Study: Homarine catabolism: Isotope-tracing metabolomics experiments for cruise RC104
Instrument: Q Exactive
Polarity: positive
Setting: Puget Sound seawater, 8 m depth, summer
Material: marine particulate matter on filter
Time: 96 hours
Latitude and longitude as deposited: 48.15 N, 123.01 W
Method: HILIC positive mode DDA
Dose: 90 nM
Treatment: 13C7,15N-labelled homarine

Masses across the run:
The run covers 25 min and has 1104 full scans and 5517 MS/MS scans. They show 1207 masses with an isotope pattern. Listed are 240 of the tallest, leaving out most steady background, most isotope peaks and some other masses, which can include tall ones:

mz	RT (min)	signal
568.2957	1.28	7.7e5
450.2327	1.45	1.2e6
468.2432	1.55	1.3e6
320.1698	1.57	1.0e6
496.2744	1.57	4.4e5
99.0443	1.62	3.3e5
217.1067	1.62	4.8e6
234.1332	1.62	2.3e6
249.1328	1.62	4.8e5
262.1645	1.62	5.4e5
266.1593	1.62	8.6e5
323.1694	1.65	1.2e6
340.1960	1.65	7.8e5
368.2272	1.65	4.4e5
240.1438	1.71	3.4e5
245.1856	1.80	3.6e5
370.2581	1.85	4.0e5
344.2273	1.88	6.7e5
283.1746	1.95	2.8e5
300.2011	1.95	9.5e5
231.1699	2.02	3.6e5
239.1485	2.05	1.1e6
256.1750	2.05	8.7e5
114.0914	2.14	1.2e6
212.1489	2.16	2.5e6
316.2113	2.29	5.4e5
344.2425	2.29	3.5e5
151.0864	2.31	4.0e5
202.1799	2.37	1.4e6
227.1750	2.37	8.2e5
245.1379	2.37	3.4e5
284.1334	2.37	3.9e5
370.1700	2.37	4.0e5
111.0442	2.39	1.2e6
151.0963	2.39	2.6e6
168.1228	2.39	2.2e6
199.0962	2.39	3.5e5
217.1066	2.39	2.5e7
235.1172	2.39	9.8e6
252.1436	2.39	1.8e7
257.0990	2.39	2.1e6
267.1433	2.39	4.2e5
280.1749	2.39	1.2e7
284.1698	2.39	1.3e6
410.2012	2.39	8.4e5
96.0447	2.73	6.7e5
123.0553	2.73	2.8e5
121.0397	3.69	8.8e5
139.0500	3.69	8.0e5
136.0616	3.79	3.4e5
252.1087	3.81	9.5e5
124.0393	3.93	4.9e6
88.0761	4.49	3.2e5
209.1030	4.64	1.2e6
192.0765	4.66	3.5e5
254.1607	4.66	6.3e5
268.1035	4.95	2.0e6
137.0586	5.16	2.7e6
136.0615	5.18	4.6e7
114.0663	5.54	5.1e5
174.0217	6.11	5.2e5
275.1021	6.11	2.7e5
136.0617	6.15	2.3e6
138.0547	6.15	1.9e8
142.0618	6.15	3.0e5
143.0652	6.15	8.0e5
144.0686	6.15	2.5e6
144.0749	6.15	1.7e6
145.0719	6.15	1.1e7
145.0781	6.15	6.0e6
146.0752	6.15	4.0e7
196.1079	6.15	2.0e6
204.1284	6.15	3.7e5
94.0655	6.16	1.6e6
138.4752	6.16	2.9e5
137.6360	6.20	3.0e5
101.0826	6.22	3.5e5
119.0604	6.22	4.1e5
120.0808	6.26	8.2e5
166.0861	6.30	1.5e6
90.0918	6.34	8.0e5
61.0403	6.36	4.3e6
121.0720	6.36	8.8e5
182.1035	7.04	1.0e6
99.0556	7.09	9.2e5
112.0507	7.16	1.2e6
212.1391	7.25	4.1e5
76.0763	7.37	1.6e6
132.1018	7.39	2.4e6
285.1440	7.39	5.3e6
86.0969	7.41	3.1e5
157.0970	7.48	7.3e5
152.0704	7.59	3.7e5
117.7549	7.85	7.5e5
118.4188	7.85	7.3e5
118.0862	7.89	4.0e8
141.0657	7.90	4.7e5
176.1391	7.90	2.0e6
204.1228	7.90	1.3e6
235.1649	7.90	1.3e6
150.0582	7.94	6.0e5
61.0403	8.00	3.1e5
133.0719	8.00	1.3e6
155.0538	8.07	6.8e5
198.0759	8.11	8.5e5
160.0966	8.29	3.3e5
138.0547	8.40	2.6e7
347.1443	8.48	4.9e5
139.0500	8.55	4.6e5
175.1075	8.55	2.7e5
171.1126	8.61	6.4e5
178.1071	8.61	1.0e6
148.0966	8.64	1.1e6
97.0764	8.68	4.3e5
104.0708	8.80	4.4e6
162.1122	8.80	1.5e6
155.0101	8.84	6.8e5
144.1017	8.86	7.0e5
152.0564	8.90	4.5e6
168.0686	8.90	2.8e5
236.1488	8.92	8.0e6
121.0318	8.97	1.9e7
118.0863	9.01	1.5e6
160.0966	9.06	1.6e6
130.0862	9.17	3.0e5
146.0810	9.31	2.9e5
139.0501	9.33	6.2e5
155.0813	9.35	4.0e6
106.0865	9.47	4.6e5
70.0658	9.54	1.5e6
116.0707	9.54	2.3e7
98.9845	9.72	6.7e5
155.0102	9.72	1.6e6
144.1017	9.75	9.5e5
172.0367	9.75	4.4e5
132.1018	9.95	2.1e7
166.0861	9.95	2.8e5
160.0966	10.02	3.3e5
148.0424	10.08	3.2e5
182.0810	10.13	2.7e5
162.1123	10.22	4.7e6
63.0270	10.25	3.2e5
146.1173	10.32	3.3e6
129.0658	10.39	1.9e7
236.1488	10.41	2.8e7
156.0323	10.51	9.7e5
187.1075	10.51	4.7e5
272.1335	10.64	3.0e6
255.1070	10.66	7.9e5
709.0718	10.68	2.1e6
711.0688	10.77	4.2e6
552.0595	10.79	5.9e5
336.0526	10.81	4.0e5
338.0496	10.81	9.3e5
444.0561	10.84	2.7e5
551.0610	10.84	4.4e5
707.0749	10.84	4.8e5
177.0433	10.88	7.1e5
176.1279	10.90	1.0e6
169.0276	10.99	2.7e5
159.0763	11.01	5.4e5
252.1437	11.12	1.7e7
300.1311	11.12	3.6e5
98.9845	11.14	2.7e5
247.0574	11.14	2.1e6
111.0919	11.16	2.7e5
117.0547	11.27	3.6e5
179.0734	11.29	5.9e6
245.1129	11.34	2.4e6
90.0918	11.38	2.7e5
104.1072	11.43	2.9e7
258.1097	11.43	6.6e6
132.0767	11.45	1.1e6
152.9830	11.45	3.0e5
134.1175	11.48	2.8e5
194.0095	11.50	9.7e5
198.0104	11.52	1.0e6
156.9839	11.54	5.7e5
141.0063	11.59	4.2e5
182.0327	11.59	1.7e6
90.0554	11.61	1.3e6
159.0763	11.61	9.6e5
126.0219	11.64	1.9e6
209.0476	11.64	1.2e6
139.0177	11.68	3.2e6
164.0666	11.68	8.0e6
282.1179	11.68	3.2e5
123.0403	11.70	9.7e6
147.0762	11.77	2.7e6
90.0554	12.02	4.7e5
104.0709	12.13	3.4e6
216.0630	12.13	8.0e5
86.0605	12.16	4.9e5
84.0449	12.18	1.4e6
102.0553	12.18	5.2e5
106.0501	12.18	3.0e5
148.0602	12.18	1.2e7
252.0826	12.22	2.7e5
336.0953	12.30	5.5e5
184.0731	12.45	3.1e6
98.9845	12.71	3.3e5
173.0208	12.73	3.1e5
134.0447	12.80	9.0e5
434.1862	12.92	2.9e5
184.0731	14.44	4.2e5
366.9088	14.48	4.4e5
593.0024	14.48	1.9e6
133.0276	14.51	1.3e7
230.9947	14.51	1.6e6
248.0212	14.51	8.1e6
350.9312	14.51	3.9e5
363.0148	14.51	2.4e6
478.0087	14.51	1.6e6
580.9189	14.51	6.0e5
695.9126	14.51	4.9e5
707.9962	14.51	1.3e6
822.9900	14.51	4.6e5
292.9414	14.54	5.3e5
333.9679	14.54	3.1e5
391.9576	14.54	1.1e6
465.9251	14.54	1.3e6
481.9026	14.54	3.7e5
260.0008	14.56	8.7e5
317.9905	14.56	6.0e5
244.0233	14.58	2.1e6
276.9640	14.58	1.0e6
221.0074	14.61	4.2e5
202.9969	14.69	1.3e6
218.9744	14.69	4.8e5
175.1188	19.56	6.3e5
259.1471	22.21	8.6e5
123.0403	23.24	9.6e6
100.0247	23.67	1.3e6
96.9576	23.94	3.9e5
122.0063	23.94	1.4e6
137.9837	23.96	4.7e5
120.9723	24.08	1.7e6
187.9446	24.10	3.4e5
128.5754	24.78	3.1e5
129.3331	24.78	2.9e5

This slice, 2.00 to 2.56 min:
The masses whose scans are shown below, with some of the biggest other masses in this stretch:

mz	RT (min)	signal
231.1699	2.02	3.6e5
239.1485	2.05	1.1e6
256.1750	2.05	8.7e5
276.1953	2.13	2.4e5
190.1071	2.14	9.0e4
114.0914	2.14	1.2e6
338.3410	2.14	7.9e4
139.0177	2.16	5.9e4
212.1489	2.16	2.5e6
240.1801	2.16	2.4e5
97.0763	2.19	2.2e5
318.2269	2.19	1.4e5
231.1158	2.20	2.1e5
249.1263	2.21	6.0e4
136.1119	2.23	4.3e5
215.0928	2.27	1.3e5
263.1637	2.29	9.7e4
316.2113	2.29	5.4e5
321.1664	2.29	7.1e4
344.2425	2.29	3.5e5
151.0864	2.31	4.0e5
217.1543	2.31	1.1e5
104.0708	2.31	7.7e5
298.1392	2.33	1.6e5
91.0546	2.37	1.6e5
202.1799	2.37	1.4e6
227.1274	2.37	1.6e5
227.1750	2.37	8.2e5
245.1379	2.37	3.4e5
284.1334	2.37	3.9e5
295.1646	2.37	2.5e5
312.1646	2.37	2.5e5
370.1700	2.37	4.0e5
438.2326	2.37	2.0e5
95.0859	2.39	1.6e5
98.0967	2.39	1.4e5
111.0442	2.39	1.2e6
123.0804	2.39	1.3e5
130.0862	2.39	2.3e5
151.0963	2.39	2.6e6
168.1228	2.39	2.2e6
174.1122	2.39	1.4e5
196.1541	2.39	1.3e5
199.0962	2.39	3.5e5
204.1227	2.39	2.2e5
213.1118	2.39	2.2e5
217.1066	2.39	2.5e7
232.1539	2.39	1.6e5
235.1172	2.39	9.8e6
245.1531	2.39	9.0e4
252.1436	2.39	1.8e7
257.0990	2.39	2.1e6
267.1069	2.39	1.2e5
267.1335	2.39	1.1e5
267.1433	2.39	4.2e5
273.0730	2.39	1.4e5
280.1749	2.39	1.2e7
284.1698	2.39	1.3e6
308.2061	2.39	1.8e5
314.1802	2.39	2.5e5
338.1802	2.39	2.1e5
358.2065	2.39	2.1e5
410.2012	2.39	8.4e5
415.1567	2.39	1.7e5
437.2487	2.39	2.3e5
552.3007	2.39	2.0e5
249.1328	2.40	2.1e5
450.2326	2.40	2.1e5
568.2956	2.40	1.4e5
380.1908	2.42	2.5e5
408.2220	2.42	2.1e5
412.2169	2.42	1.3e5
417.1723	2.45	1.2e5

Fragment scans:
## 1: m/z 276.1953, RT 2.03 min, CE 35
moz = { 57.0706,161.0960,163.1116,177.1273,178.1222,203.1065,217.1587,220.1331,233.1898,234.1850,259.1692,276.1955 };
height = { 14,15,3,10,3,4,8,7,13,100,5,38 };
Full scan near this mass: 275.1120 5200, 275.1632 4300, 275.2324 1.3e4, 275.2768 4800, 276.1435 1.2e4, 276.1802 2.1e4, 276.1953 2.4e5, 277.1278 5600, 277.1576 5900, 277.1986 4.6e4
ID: Composition C17H26NO2+; not identified further. (p = 0.93).
Chance of each structure for C17H25NO2 [M+H]+: CC(C)(C)c1cc(C2CC(=O)N2)cc(C(C)(C)C)c1O (in silico) (0.10) | 3-(3,5-ditert-butyl-2-hydroxyphenyl)prop-2-enamide, CC(C)(C)c1cc(C=CC(N)=O)c(O)c(C(C)(C)C)c1 (0.03) | something else (0.87)
Peaks: 276.1955 = C17H26NO2+ precursor | 259.1692 = C17H23O2+ (NH3 lost) | 234.1850 = C15H24NO+ (C2H2O lost) | 233.1898 = C16H25O+ (HNCO lost) | 220.1331 = C13H18NO2+ (C4H8 lost) | 217.1587 = C15H21O+ (C2H5NO lost) | 177.1273 = C12H17O+ (C5H9NO lost) | 161.0960 = C11H13O+ | 57.0706 = C4H9+

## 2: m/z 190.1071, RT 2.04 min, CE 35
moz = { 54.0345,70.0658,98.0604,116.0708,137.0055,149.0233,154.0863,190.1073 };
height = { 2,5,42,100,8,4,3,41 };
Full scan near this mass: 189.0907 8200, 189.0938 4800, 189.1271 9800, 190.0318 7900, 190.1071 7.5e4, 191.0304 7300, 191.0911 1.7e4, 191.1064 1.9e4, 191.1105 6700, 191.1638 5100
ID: Composition C8H16NO4+; not identified further. (p = 1.00). Likely class: Carboxylic acids and derivatives.
Peaks: 190.1073 = C8H16NO4+ precursor | 116.0708 = C5H10NO2+ (C3H6O2 lost) | 98.0604 = C5H8NO+ (C3H8O3 lost) | 70.0658 = C4H8N+

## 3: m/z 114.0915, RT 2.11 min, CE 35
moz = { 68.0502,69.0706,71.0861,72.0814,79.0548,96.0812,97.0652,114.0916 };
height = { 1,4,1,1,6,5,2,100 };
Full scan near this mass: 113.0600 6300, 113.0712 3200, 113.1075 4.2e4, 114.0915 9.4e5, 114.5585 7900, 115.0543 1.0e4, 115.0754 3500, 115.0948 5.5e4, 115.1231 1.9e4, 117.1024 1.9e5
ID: Composition C6H12NO+; not identified further. (p = 1.00).
Peaks: 114.0916 = C6H12NO+ precursor | 97.0652 = C6H9O+ (NH3 lost) | 96.0812 = C6H10N+ (H2O lost) | 79.0548 = C6H7+ (H2O + NH3 lost) | 72.0814 = C4H10N+ (C2H2O lost) | 71.0861 = C5H11+ (HNCO lost) | 69.0706 = C5H9+ (CH3NO lost) | 68.0502 = C4H6N+ (C2H6O lost)

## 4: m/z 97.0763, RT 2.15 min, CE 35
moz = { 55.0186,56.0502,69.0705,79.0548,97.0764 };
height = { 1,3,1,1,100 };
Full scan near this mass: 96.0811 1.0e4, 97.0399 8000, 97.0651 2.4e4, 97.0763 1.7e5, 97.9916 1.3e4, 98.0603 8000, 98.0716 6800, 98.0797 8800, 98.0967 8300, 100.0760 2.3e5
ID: Composition C5H9N2+; not identified further. This scan alone may not settle the call. (p = 0.98).
Peaks: 97.0764 = C5H9N2+ precursor | 56.0502 = C3H6N+ (C2H3N lost)

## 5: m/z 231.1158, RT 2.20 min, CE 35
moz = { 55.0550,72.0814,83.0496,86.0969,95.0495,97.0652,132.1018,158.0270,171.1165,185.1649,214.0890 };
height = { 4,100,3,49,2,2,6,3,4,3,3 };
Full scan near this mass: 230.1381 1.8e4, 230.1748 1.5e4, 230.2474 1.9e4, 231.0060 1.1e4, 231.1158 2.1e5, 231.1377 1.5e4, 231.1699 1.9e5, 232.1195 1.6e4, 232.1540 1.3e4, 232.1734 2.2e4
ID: Composition C10H19N2O2S+; not identified further. (p = 0.96).
Peaks: 132.1018 = C6H14NO2+ (C4H5NS lost) | 86.0969 = C5H12N+ | 72.0814 = C4H10N+ | 55.0550 = C4H7+

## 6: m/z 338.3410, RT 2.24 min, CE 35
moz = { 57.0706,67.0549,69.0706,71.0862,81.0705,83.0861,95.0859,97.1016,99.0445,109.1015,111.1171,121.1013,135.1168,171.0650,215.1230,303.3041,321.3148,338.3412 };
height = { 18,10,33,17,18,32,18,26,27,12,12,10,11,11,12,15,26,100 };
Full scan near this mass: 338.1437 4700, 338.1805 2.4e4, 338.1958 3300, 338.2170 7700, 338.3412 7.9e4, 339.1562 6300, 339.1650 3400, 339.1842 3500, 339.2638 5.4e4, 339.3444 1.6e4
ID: Likely the lipid FA 22:1 amide (C22H43NO, [M+H]+). (p = 0.84).
Peaks: 338.3412 = C22H44NO+ precursor | 321.3148 = C22H41O+ (NH3 lost) | 135.1168 = C10H15+ | 121.1013 = C9H13+ | 111.1171 = C8H15+ | 109.1015 = C8H13+ | 97.1016 = C7H13+ | 95.0859 = C7H11+ | 83.0861 = C6H11+ | 81.0705 = C6H9+ | 71.0862 = C5H11+ | 69.0706 = C5H9+ | 67.0549 = C5H7+ | 57.0706 = C4H9+

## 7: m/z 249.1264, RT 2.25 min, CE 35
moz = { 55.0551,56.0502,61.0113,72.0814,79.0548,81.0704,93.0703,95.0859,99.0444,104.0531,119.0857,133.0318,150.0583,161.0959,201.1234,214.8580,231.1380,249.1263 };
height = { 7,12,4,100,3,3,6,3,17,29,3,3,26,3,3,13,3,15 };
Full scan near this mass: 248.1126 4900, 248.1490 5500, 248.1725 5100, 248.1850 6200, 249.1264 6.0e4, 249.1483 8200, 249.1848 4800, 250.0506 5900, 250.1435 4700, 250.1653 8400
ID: [M+H]+ of C10H20N2O3S; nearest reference CSCCC(NC(=O)C(N)C(C)C)C(=O)O, or a close isomer. Belongs to Carboxylic acids and derivatives.
Peaks: 249.1263 = C10H21N2O3S+ precursor | 201.1234 = C9H17N2O3+ (CH4S lost) | 150.0583 = C5H12NO2S+ (C5H9NO lost) | 133.0318 = C5H9O2S+ | 104.0531 = C4H10NS+ | 72.0814 = C4H10N+ | 56.0502 = C3H6N+ | 55.0551 = C4H7+

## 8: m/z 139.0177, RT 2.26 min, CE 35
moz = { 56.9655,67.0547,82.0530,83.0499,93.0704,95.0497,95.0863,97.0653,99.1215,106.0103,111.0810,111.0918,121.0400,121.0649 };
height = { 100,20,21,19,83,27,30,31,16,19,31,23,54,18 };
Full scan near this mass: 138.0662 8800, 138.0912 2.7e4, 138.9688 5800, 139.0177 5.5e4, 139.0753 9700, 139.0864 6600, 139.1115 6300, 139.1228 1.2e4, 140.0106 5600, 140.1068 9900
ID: Probably not a sample metabolite as such: calcium adduct ion, CaC4H7N2O+. This scan alone may not settle the call. (p = 0.90)

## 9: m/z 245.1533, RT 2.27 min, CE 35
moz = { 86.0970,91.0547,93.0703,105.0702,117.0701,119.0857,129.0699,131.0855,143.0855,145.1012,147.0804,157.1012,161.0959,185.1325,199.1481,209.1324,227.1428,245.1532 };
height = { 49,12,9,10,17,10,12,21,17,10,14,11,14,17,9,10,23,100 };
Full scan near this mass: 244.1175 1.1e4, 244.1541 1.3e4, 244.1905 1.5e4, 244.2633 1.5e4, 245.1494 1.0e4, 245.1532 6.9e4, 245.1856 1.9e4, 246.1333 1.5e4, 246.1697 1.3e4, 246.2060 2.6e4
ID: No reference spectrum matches. No formula scored well. Losses from the precursor: H2O to 227.1428, 2 H2O to 209.1324, CH2O2 to 199.1481, C2H4O2 to 185.1325. Small ions: 161.0959 C11H13O+, 157.1012 C12H13+, 147.0804 C10H11O+, 145.1012 C11H13+, 143.0855 C11H11+, 131.0855 C10H11+, 129.0699 C10H9+, 119.0857 C9H11+, 117.0701 C9H9+, 105.0702 C8H9+, 93.0703 C7H9+, 91.0547 C7H7+, 86.0970 C5H12N+.

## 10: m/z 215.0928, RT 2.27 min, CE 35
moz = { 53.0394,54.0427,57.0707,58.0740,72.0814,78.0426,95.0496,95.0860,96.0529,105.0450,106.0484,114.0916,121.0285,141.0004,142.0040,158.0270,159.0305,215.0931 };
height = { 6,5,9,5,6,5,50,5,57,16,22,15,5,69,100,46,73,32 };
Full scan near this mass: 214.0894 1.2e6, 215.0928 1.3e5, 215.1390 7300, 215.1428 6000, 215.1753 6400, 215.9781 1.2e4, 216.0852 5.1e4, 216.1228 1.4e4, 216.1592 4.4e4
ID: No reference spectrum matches. No formula scored well. Losses from the precursor: C4H8 to 159.0305. Small ions: 105.0450 C6H5N2+, 95.0860 C7H11+, 95.0496 C6H7O+, 72.0814 C4H10N+.

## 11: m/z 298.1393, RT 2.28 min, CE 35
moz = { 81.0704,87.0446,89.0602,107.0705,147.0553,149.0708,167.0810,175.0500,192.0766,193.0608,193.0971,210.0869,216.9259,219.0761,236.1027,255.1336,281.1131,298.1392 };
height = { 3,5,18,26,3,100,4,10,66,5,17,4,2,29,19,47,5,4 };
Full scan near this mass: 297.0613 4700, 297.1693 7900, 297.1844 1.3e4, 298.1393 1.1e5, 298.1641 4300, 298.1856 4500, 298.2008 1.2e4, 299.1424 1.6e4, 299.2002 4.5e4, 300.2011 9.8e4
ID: Likely formula C13H19N3O5 ([M+H]+, ion C13H20N3O5+). (p = 0.93). Likely class: Benzene and substituted derivatives.
Peaks: 298.1392 = C13H20N3O5+ precursor | 281.1131 = C13H17N2O5+ (NH3 lost) | 255.1336 = C12H19N2O4+ (HNCO lost) | 236.1027 = C11H14N3O3+ (C2H6O2 lost) | 219.0761 = C11H11N2O3+ | 193.0971 = C10H13N2O2+ | 193.0608 = C9H9N2O3+ | 192.0766 = C9H10N3O2+ | 149.0708 = C8H9N2O+ | 107.0705 = C4H11O3+ | 89.0602 = C4H9O2+ | 87.0446 = C4H7O2+

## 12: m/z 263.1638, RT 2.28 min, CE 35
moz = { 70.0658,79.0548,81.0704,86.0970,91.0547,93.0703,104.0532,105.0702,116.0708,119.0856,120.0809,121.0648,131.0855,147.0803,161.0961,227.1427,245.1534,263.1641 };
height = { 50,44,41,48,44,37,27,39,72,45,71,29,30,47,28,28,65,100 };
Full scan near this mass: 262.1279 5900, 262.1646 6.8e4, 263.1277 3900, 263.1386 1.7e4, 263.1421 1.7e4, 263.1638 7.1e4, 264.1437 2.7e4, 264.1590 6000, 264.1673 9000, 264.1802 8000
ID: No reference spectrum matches. No formula scored well. Losses from the precursor: H2O to 245.1534, 2 H2O to 227.1427. Small ions: 161.0961 C11H13O+, 147.0803 C10H11O+, 131.0855 C10H11+, 121.0648 C8H9O+, 119.0856 C9H11+, 105.0702 C8H9+, 93.0703 C7H9+, 91.0547 C7H7+, 86.0970 C5H12N+, 81.0704 C6H9+, 79.0548 C6H7+, 70.0658 C4H8N+.

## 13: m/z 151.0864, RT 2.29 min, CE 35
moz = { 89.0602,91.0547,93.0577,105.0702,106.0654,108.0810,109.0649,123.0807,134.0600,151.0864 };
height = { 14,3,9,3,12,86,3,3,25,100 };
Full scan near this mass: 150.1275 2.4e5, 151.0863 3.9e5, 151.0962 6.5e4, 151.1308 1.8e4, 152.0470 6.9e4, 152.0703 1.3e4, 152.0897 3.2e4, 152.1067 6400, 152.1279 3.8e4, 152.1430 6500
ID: Likely formula C8H10N2O ([M+H]+, ion C8H11N2O+). (p = 0.97). Likely class: Benzene and substituted derivatives.
Chance of each structure for C8H10N2O [M+H]+: (4-methylphenyl)urea, Cc1ccc(NC(N)=O)cc1 (0.16) | (3-methylphenyl)urea, Cc1cccc(NC(N)=O)c1 (0.05) | (2-methylphenyl)urea, Cc1ccccc1NC(N)=O (0.05) | something else (0.74)
Peaks: 151.0864 = C8H11N2O+ precursor | 134.0600 = C8H8NO+ (NH3 lost) | 108.0810 = C7H10N+ (HNCO lost) | 106.0654 = C7H8N+ (CH3NO lost) | 93.0577 = C6H7N+•

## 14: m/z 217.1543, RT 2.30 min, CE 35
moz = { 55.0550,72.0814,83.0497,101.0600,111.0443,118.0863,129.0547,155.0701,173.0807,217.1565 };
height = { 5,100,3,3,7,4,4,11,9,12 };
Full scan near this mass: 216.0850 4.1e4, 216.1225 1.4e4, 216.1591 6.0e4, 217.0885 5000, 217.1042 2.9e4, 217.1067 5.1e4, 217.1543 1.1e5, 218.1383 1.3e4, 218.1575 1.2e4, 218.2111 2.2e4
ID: Likely formula C10H20N2O3 ([M+H]+, ion C10H21N2O3+). (p = 0.95). Likely class: Carboxylic acids and derivatives.
Peaks: 217.1565 = C10H21N2O3+ precursor | 129.0547 = C6H9O3+ (C4H12N2 lost) | 111.0443 = C6H7O2+ | 72.0814 = C4H10N+ | 55.0550 = C4H7+

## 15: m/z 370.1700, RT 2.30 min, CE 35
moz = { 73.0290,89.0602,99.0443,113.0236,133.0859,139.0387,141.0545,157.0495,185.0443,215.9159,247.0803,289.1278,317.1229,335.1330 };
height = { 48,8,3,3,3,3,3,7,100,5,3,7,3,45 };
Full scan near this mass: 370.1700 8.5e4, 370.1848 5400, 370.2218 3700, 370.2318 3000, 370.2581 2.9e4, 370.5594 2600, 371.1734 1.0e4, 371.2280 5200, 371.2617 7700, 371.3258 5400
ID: Likely formula C14H24O10 ([M+NH4]+, ion C14H28NO10+). (p = 0.97).
Peaks: 185.0443 = C8H9O5+ | 157.0495 = C7H9O4+ | 89.0602 = C4H9O2+ | 73.0290 = C3H5O2+

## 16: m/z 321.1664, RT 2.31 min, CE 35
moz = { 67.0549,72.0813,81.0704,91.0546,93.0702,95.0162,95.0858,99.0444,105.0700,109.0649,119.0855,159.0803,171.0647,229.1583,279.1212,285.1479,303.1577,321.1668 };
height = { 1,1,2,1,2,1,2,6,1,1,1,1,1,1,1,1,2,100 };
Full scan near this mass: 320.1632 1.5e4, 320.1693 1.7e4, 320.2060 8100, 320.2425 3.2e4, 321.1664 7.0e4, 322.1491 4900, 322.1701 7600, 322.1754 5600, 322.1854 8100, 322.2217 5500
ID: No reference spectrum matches. No formula scored well. Losses from the precursor: H2O to 303.1577, C3H6 to 279.1212. Small ions: 119.0855 C9H11+, 109.0649 C7H9O+, 105.0700 C8H9+, 99.0444 C5H7O2+, 95.0858 C7H11+, 93.0702 C7H9+, 91.0546 C7H7+, 81.0704 C6H9+, 72.0813 C4H10N+, 67.0549 C5H7+.

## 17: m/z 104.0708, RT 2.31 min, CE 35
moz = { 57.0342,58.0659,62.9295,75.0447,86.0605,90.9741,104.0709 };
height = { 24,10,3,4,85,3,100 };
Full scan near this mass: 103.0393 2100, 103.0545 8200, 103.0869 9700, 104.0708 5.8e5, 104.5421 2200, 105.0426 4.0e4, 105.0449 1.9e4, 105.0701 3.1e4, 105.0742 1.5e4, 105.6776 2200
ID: [M+H]+ of C4H9NO2, probably 3-aminoisobutanoic acid, CC(CN)C(=O)O. (p = 0.80).
Chance of each structure for C4H9NO2 [M+H]+: 3-aminoisobutanoic acid, CC(CN)C(=O)O (0.80) | something else (0.20)
Peaks: 104.0709 = C4H10NO2+ precursor | 86.0605 = C4H8NO+ (H2O lost) | 75.0447 = C3H7O2+ (CH3N lost) | 58.0659 = C3H8N+ (CH2O2 lost) | 57.0342 = C3H5O+ (CH5NO lost)

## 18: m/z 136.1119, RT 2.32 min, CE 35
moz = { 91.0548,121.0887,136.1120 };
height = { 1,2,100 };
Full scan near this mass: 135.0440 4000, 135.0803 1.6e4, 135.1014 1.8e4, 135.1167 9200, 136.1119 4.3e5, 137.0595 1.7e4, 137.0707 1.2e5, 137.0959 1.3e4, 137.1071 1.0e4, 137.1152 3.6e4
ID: Composition C9H14N+; not identified further. This scan alone may not settle the call. (p = 0.98).
Peaks: 136.1120 = C9H14N+ precursor | 121.0887 = C8H11N+• | 91.0548 = C7H7+ (C2H7N lost)

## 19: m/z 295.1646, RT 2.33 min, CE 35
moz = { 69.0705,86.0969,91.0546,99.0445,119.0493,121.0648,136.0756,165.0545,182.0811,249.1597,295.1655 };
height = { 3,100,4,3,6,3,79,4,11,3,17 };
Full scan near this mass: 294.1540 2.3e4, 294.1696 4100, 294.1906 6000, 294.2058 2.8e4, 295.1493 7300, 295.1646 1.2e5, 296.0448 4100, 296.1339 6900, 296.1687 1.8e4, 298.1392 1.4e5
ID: C15H22N2O4, seen as [M+H]+. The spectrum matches Ile-Tyr, CCC(C)C(N)C(=O)NC(Cc1ccc(O)cc1)C(=O)O (MSI level 2). Stereochemistry is not determined. (Organic acids and derivatives > Carboxylic acids and derivatives).
Peaks: 295.1655 = C15H23N2O4+ precursor | 249.1597 = C14H21N2O2+ (CH2O2 lost) | 182.0811 = C9H12NO3+ | 165.0545 = C9H9O3+ | 136.0756 = C8H10NO+ | 119.0493 = C8H7O+ | 91.0546 = C7H7+ | 86.0969 = C5H12N+

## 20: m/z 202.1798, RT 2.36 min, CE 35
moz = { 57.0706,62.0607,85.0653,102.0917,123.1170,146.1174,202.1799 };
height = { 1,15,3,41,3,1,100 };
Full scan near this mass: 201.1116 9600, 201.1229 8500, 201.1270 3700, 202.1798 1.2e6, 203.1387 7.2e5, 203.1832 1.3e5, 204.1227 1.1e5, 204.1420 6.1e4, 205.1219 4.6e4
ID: Putatively 4-Hydroxy-1-(2-hydroxyethyl)-2,2,6,6-tetramethylpiperidine (C11H23NO2, [M+H]+): CC1(C)CC(O)CC(C)(C)N1CCO.
Peaks: 202.1799 = C11H24NO2+ precursor | 146.1174 = C7H16NO2+ (C4H8 lost) | 123.1170 = C9H15+ | 102.0917 = C5H12NO+ | 85.0653 = C5H9O+ | 62.0607 = C2H8NO+

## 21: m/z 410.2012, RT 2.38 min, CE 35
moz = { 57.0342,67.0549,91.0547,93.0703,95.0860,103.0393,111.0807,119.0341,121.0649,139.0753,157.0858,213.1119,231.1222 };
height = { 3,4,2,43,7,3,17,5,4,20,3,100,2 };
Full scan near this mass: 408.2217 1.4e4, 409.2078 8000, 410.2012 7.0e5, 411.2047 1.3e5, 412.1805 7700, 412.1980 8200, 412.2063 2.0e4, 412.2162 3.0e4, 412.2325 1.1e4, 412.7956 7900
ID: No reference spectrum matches. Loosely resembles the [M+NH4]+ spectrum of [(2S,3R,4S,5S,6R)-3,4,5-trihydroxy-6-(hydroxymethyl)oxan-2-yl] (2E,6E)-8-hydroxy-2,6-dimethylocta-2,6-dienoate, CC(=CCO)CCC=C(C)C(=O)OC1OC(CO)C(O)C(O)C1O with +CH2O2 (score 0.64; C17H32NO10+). Candidate ion formulas, none certain: C17H32NO10+ 0.90. Top candidate: [M+NH4]+ of C17H28O10. Assuming C17H32NO10+: peaks explained: 213.1119 C11H17O4+, 139.0753 C8H11O2+, 119.0341 C4H7O4+, 111.0807 C7H11O+, 95.0860 C7H11+, 93.0703 C7H9+.

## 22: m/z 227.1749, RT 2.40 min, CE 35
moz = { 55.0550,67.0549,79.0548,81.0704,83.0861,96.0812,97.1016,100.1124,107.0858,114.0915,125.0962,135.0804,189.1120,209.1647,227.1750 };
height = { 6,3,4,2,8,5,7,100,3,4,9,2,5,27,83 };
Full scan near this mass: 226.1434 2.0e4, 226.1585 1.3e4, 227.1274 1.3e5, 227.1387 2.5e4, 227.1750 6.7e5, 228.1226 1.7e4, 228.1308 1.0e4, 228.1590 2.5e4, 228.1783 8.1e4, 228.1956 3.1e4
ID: Composition C12H23N2O2+; not identified further. (p = 1.00).
Peaks: 227.1750 = C12H23N2O2+ precursor | 209.1647 = C12H21N2O+ (H2O lost) | 125.0962 = C8H13O+ | 100.1124 = C6H14N+ | 97.1016 = C7H13+ | 96.0812 = C6H10N+ | 83.0861 = C6H11+ | 55.0550 = C4H7+

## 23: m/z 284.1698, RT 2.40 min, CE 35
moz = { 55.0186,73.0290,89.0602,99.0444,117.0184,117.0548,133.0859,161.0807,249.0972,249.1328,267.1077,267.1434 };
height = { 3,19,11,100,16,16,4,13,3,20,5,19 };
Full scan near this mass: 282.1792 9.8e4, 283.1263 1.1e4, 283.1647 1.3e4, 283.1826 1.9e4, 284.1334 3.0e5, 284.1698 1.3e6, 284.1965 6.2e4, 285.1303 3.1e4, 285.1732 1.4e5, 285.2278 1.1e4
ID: Likely formula C11H22O7 ([M+NH4]+, ion C11H26NO7+). (p = 0.99).
Chance of each structure for C11H22O7 [M+NH4]+: O=C(O)CCOCCOCCOCCOCCO (in silico) (0.10) | O=C(CCOCCOCCOCCO)OCCO (in silico) (0.05) | something else (0.85)
Peaks: 249.1328 = C11H21O6+ (H2O + NH3 lost) | 117.0548 = C5H9O3+ | 117.0184 = C4H5O4+ | 99.0444 = C5H7O2+ | 89.0602 = C4H9O2+ | 73.0290 = C3H5O2+

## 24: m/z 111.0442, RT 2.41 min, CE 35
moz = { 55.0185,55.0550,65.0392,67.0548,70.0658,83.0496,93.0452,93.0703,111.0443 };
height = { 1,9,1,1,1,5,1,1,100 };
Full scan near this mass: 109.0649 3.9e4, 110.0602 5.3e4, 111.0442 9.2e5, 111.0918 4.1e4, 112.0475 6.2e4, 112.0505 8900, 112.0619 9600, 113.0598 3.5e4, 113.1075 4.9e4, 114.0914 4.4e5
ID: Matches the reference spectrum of Hydroquinone. Formula C6H6O2, ion [M+H]+, structure Oc1ccc(O)cc1. Class: Phenols.
Peaks: 111.0443 = C6H7O2+ precursor | 83.0496 = C5H7O+ (CO lost) | 67.0548 = C5H7+ (CO2 lost) | 65.0392 = C5H5+ (CH2O2 lost) | 55.0550 = C4H7+ (C2O2 lost) | 55.0185 = C3H3O+ (C3H4O lost)

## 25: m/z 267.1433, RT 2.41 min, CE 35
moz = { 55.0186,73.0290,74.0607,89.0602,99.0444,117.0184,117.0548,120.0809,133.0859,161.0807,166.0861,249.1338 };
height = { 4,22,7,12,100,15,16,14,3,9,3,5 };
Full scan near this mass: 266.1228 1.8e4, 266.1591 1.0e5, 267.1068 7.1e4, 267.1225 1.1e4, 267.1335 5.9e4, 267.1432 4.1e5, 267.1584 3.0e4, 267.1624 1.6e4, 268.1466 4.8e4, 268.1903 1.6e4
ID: Comes out with scan 23, and the two masses fit one molecule, C11H22O7, as [M+NH4]+ there and [M+H]+ here. So this ion is probably C11H23O7+.
Peaks: 249.1338 = C11H21O6+ (H2O lost) | 161.0807 = C7H13O4+ | 117.0548 = C5H9O3+ | 117.0184 = C4H5O4+ | 99.0444 = C5H7O2+ | 89.0602 = C4H9O2+ | 73.0290 = C3H5O2+

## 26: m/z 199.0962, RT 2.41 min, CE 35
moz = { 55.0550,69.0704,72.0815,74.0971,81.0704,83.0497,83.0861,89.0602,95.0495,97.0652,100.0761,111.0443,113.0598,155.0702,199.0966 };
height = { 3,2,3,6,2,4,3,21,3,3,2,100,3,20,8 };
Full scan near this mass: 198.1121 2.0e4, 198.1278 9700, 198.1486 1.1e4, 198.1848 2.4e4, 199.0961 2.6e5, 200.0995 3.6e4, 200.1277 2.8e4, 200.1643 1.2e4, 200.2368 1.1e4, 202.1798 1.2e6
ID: Composition C10H15O4+; not identified further. (p = 0.99).
Peaks: 199.0966 = C10H15O4+ precursor | 155.0702 = C8H11O3+ (C2H4O lost) | 111.0443 = C6H7O2+ (C4H8O2 lost) | 89.0602 = C4H9O2+

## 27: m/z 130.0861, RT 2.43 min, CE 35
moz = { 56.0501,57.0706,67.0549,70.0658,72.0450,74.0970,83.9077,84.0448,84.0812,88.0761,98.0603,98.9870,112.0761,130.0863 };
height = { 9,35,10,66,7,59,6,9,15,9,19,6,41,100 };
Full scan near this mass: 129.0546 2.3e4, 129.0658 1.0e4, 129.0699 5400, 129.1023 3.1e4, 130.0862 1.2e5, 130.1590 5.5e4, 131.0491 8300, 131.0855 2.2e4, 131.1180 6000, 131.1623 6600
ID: Likely formula C6H11NO2 ([M+H]+, ion C6H12NO2+). (p = 0.85).
Chance of each structure for C6H11NO2 [M+H]+: 2-iminohexanoic acid, CCCCC(=N)C(=O)O (0.07) | 2-imino-3-methylpentanoic acid, CCC(C)C(=N)C(=O)O (0.07) | N-(2-methylpropyl)-2-oxoacetamide, CC(C)CNC(=O)C=O (0.06) | something else (0.80)
Peaks: 130.0863 = C6H12NO2+ precursor | 112.0761 = C6H10NO+ (H2O lost) | 98.0603 = C5H8NO+ (CH4O lost) | 88.0761 = C4H10NO+ (C2H2O lost) | 84.0812 = C5H10N+ (CH2O2 lost) | 84.0448 = C4H6NO+ (C2H6O lost) | 74.0970 = C4H12N+ (C2O2 lost) | 72.0450 = C3H6NO+ (C3H6O lost) | 70.0658 = C4H8N+ (C2H4O2 lost) | 67.0549 = C5H7+ (CH5NO2 lost) | 57.0706 = C4H9+ (C2H3NO2 lost) | 56.0501 = C3H6N+ (C3H6O2 lost)

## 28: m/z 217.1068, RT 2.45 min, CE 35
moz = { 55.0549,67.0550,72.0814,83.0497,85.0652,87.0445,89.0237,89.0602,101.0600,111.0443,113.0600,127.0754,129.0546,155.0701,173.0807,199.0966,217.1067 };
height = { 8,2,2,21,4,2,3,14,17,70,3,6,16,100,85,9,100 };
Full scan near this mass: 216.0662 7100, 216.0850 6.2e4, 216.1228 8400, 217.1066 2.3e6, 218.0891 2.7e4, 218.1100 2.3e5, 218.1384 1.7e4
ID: [M+H]+ of C10H16O5; best candidate, uncertain: Lactone G (AA-DEG), O=C1CCCCC(=O)OCCOCCO1. (p = 0.62).
Chance of each structure for C10H16O5 [M+H]+: Lactone G (AA-DEG), O=C1CCCCC(=O)OCCOCCO1 (0.62) | something else (0.38)
Peaks: 217.1067 = C10H17O5+ precursor | 199.0966 = C10H15O4+ (H2O lost) | 173.0807 = C8H13O4+ (C2H4O lost) | 155.0701 = C8H11O3+ (C2H6O2 lost) | 129.0546 = C6H9O3+ (C4H8O2 lost) | 127.0754 = C7H11O2+ (C3H6O3 lost) | 111.0443 = C6H7O2+ | 101.0600 = C5H9O2+ | 89.0602 = C4H9O2+ | 83.0497 = C5H7O+ | 55.0549 = C4H7+

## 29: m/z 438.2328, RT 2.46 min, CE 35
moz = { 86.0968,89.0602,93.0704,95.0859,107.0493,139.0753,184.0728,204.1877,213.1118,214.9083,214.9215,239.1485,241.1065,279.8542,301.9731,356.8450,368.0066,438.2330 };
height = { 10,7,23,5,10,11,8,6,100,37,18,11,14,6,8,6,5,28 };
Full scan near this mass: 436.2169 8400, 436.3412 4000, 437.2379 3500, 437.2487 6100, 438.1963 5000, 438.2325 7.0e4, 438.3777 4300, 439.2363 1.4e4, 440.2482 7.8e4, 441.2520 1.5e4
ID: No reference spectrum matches. No formula scored well. Small ions: 107.0493 C7H7O+, 95.0859 C7H11+, 93.0704 C7H9+, 89.0602 C4H9O2+, 86.0968 C5H12N+.

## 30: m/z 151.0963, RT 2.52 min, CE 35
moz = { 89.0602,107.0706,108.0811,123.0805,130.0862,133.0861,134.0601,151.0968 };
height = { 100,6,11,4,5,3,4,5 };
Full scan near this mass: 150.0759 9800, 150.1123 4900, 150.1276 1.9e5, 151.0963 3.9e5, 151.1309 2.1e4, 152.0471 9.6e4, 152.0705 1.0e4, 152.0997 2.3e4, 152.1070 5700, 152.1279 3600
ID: [M+H]+ of C6H14O4, probably Triethylene glycol, OCCOCCOCCO. (p = 0.75). Likely class: Organooxygen compounds. This scan alone may not settle the call.
Chance of each structure for C6H14O4 [M+H]+: Triethylene glycol, OCCOCCOCCO (0.75) | something else (0.25)
Peaks: 151.0968 = C6H15O4+ precursor | 107.0706 = C4H11O3+ (C2H4O lost) | 89.0602 = C4H9O2+ (C2H6O2 lost)

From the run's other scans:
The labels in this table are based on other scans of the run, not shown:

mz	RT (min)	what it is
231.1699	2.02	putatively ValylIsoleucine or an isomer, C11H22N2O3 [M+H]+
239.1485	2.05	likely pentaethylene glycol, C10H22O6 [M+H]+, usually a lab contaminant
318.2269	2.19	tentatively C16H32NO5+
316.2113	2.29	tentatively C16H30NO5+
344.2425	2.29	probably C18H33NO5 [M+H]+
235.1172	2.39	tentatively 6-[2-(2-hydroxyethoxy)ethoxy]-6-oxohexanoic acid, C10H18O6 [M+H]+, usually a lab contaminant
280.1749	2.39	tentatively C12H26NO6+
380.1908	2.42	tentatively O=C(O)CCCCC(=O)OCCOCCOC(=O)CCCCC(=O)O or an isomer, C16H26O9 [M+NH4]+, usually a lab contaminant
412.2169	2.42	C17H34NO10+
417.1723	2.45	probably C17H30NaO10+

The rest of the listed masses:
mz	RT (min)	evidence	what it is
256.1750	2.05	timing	probably [M+NH4]+ of the molecule that gives 239.1485 (likely pentaethylene glycol), usually a lab contaminant
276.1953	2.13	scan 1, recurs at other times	C17H26NO2+ (perhaps background, or a peak's tail)
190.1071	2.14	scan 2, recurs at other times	C8H16NO4+ (perhaps background, or a peak's tail)
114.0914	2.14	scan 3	C6H12NO+
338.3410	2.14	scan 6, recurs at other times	likely FA 22:1 amide, C22H43NO [M+H]+, usually a lab contaminant (perhaps background, or a peak's tail)
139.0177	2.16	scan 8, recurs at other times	probably a calcium adduct ion (perhaps background, or a peak's tail)
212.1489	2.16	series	likely a PEG-type polymer or detergent, one of a series with steps of C2H4O
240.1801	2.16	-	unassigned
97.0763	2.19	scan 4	probably C5H9N2+
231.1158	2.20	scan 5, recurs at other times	C10H19N2O2S+ (perhaps background, or a peak's tail)
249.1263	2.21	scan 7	tentatively CSCCC(NC(=O)C(N)C(C)C)C(=O)O or an isomer, C10H20N2O3S [M+H]+
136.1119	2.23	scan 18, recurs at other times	probably C9H14N+ (perhaps background, or a peak's tail)
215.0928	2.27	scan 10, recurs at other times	unassigned (perhaps background, or a peak's tail)
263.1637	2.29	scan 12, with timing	probably [M+H-2H2O]+ of the molecule that gives 316.2113 (tentatively C16H26O5)
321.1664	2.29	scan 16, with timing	probably [M+Na]+ of the molecule that gives 316.2113 (tentatively C16H26O5)
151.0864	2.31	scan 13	probably C8H10N2O [M+H]+
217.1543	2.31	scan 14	probably C10H20N2O3 [M+H]+
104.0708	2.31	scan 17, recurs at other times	likely 3-aminoisobutanoic acid, C4H9NO2 [M+H]+ (perhaps background, or a peak's tail)
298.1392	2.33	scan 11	probably C13H19N3O5 [M+H]+
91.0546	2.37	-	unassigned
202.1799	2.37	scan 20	putatively 4-Hydroxy-1-(2-hydroxyethyl)-2,2,6,6-tetramethylpiperidine, C11H23NO2 [M+H]+, usually a lab contaminant
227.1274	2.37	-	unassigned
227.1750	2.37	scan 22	C12H23N2O2+
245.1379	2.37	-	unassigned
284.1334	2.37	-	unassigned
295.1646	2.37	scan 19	putatively Ile-Tyr or an isomer, C15H22N2O4 [M+H]+
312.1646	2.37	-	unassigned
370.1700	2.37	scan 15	probably C14H24O10 [M+NH4]+
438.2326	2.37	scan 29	unassigned
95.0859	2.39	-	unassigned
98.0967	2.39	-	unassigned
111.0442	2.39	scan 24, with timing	putatively Hydroquinone, C6H6O2 [M+H]+, though it may just be an in-source fragment of the molecule that gives 217.1066 (tentatively Lactone G (AA-DEG)), usually a lab contaminant
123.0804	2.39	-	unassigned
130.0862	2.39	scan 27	probably C6H11NO2 [M+H]+
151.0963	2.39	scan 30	likely Triethylene glycol, C6H14O4 [M+H]+, usually a lab contaminant
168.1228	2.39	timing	probably [M+NH4]+ of the molecule that gives 151.0963 (likely Triethylene glycol), usually a lab contaminant
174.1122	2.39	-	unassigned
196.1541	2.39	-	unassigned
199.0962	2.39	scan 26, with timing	probably [M+H-H2O]+ of the molecule that gives 217.1066 (tentatively Lactone G (AA-DEG)), usually a lab contaminant
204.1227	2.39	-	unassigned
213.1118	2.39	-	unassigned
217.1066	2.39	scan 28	tentatively Lactone G (AA-DEG), C10H16O5 [M+H]+, usually a lab contaminant
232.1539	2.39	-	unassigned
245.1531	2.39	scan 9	unassigned
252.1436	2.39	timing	probably [M+NH4]+ of the molecule that gives 235.1172 (C10H18O6), usually a lab contaminant
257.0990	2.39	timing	probably [M+Na]+ of the molecule that gives 235.1172 (C10H18O6), usually a lab contaminant
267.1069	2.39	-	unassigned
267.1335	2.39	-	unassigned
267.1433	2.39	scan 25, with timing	probably [M+H]+ of the molecule that gives 284.1698 (C11H22O7)
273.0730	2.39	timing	probably [M+K]+ of the molecule that gives 235.1172 (C10H18O6), usually a lab contaminant
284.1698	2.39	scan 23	probably C11H22O7 [M+NH4]+
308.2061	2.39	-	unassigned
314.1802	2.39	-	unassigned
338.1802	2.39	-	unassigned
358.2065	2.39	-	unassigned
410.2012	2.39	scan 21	unassigned
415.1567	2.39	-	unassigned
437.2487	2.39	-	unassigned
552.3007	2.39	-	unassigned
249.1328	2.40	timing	probably [M+H-H2O]+ of the molecule that gives 284.1698 (C11H22O7)
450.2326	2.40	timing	probably [2M+NH4]+ of the molecule that gives 217.1066 (tentatively Lactone G (AA-DEG)), usually a lab contaminant
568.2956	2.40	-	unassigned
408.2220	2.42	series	likely a PEG-type polymer or detergent, one of a series with steps of C2H4O

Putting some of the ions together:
- At 2.05 min, 2 masses probably come from one molecule, likely pentaethylene glycol (C10H22O6), usually a lab contaminant: 239.1485 [M+H]+ and 256.1750 [M+NH4]+.
- At 2.29 min, 3 masses probably come from one molecule, C16H26O5: 316.2113 [M+NH4]+, 321.1664 [M+Na]+ and 263.1637 [M+H-2H2O]+.
- At 2.39 min, 2 masses probably come from one molecule, likely Triethylene glycol (C6H14O4), usually a lab contaminant: 151.0963 [M+H]+ and 168.1228 [M+NH4]+.
- At 2.39 min, 3 masses probably come from one molecule, tentatively Lactone G (AA-DEG) (C10H16O5), usually a lab contaminant: 217.1066 [M+H]+, 199.0962 [M+H-H2O]+ and 450.2326 [2M+NH4]+.
- At 2.39 min, 4 masses probably come from one molecule, tentatively 6-[2-(2-hydroxyethoxy)ethoxy]-6-oxohexanoic acid (C10H18O6), usually a lab contaminant: 235.1172 [M+H]+, 257.0990 [M+Na]+, 252.1436 [M+NH4]+ and 273.0730 [M+K]+.
- At 2.39 min, 3 masses probably come from one molecule, C11H22O7: 284.1698 [M+NH4]+, 267.1433 [M+H]+ and 249.1328 [M+H-H2O]+.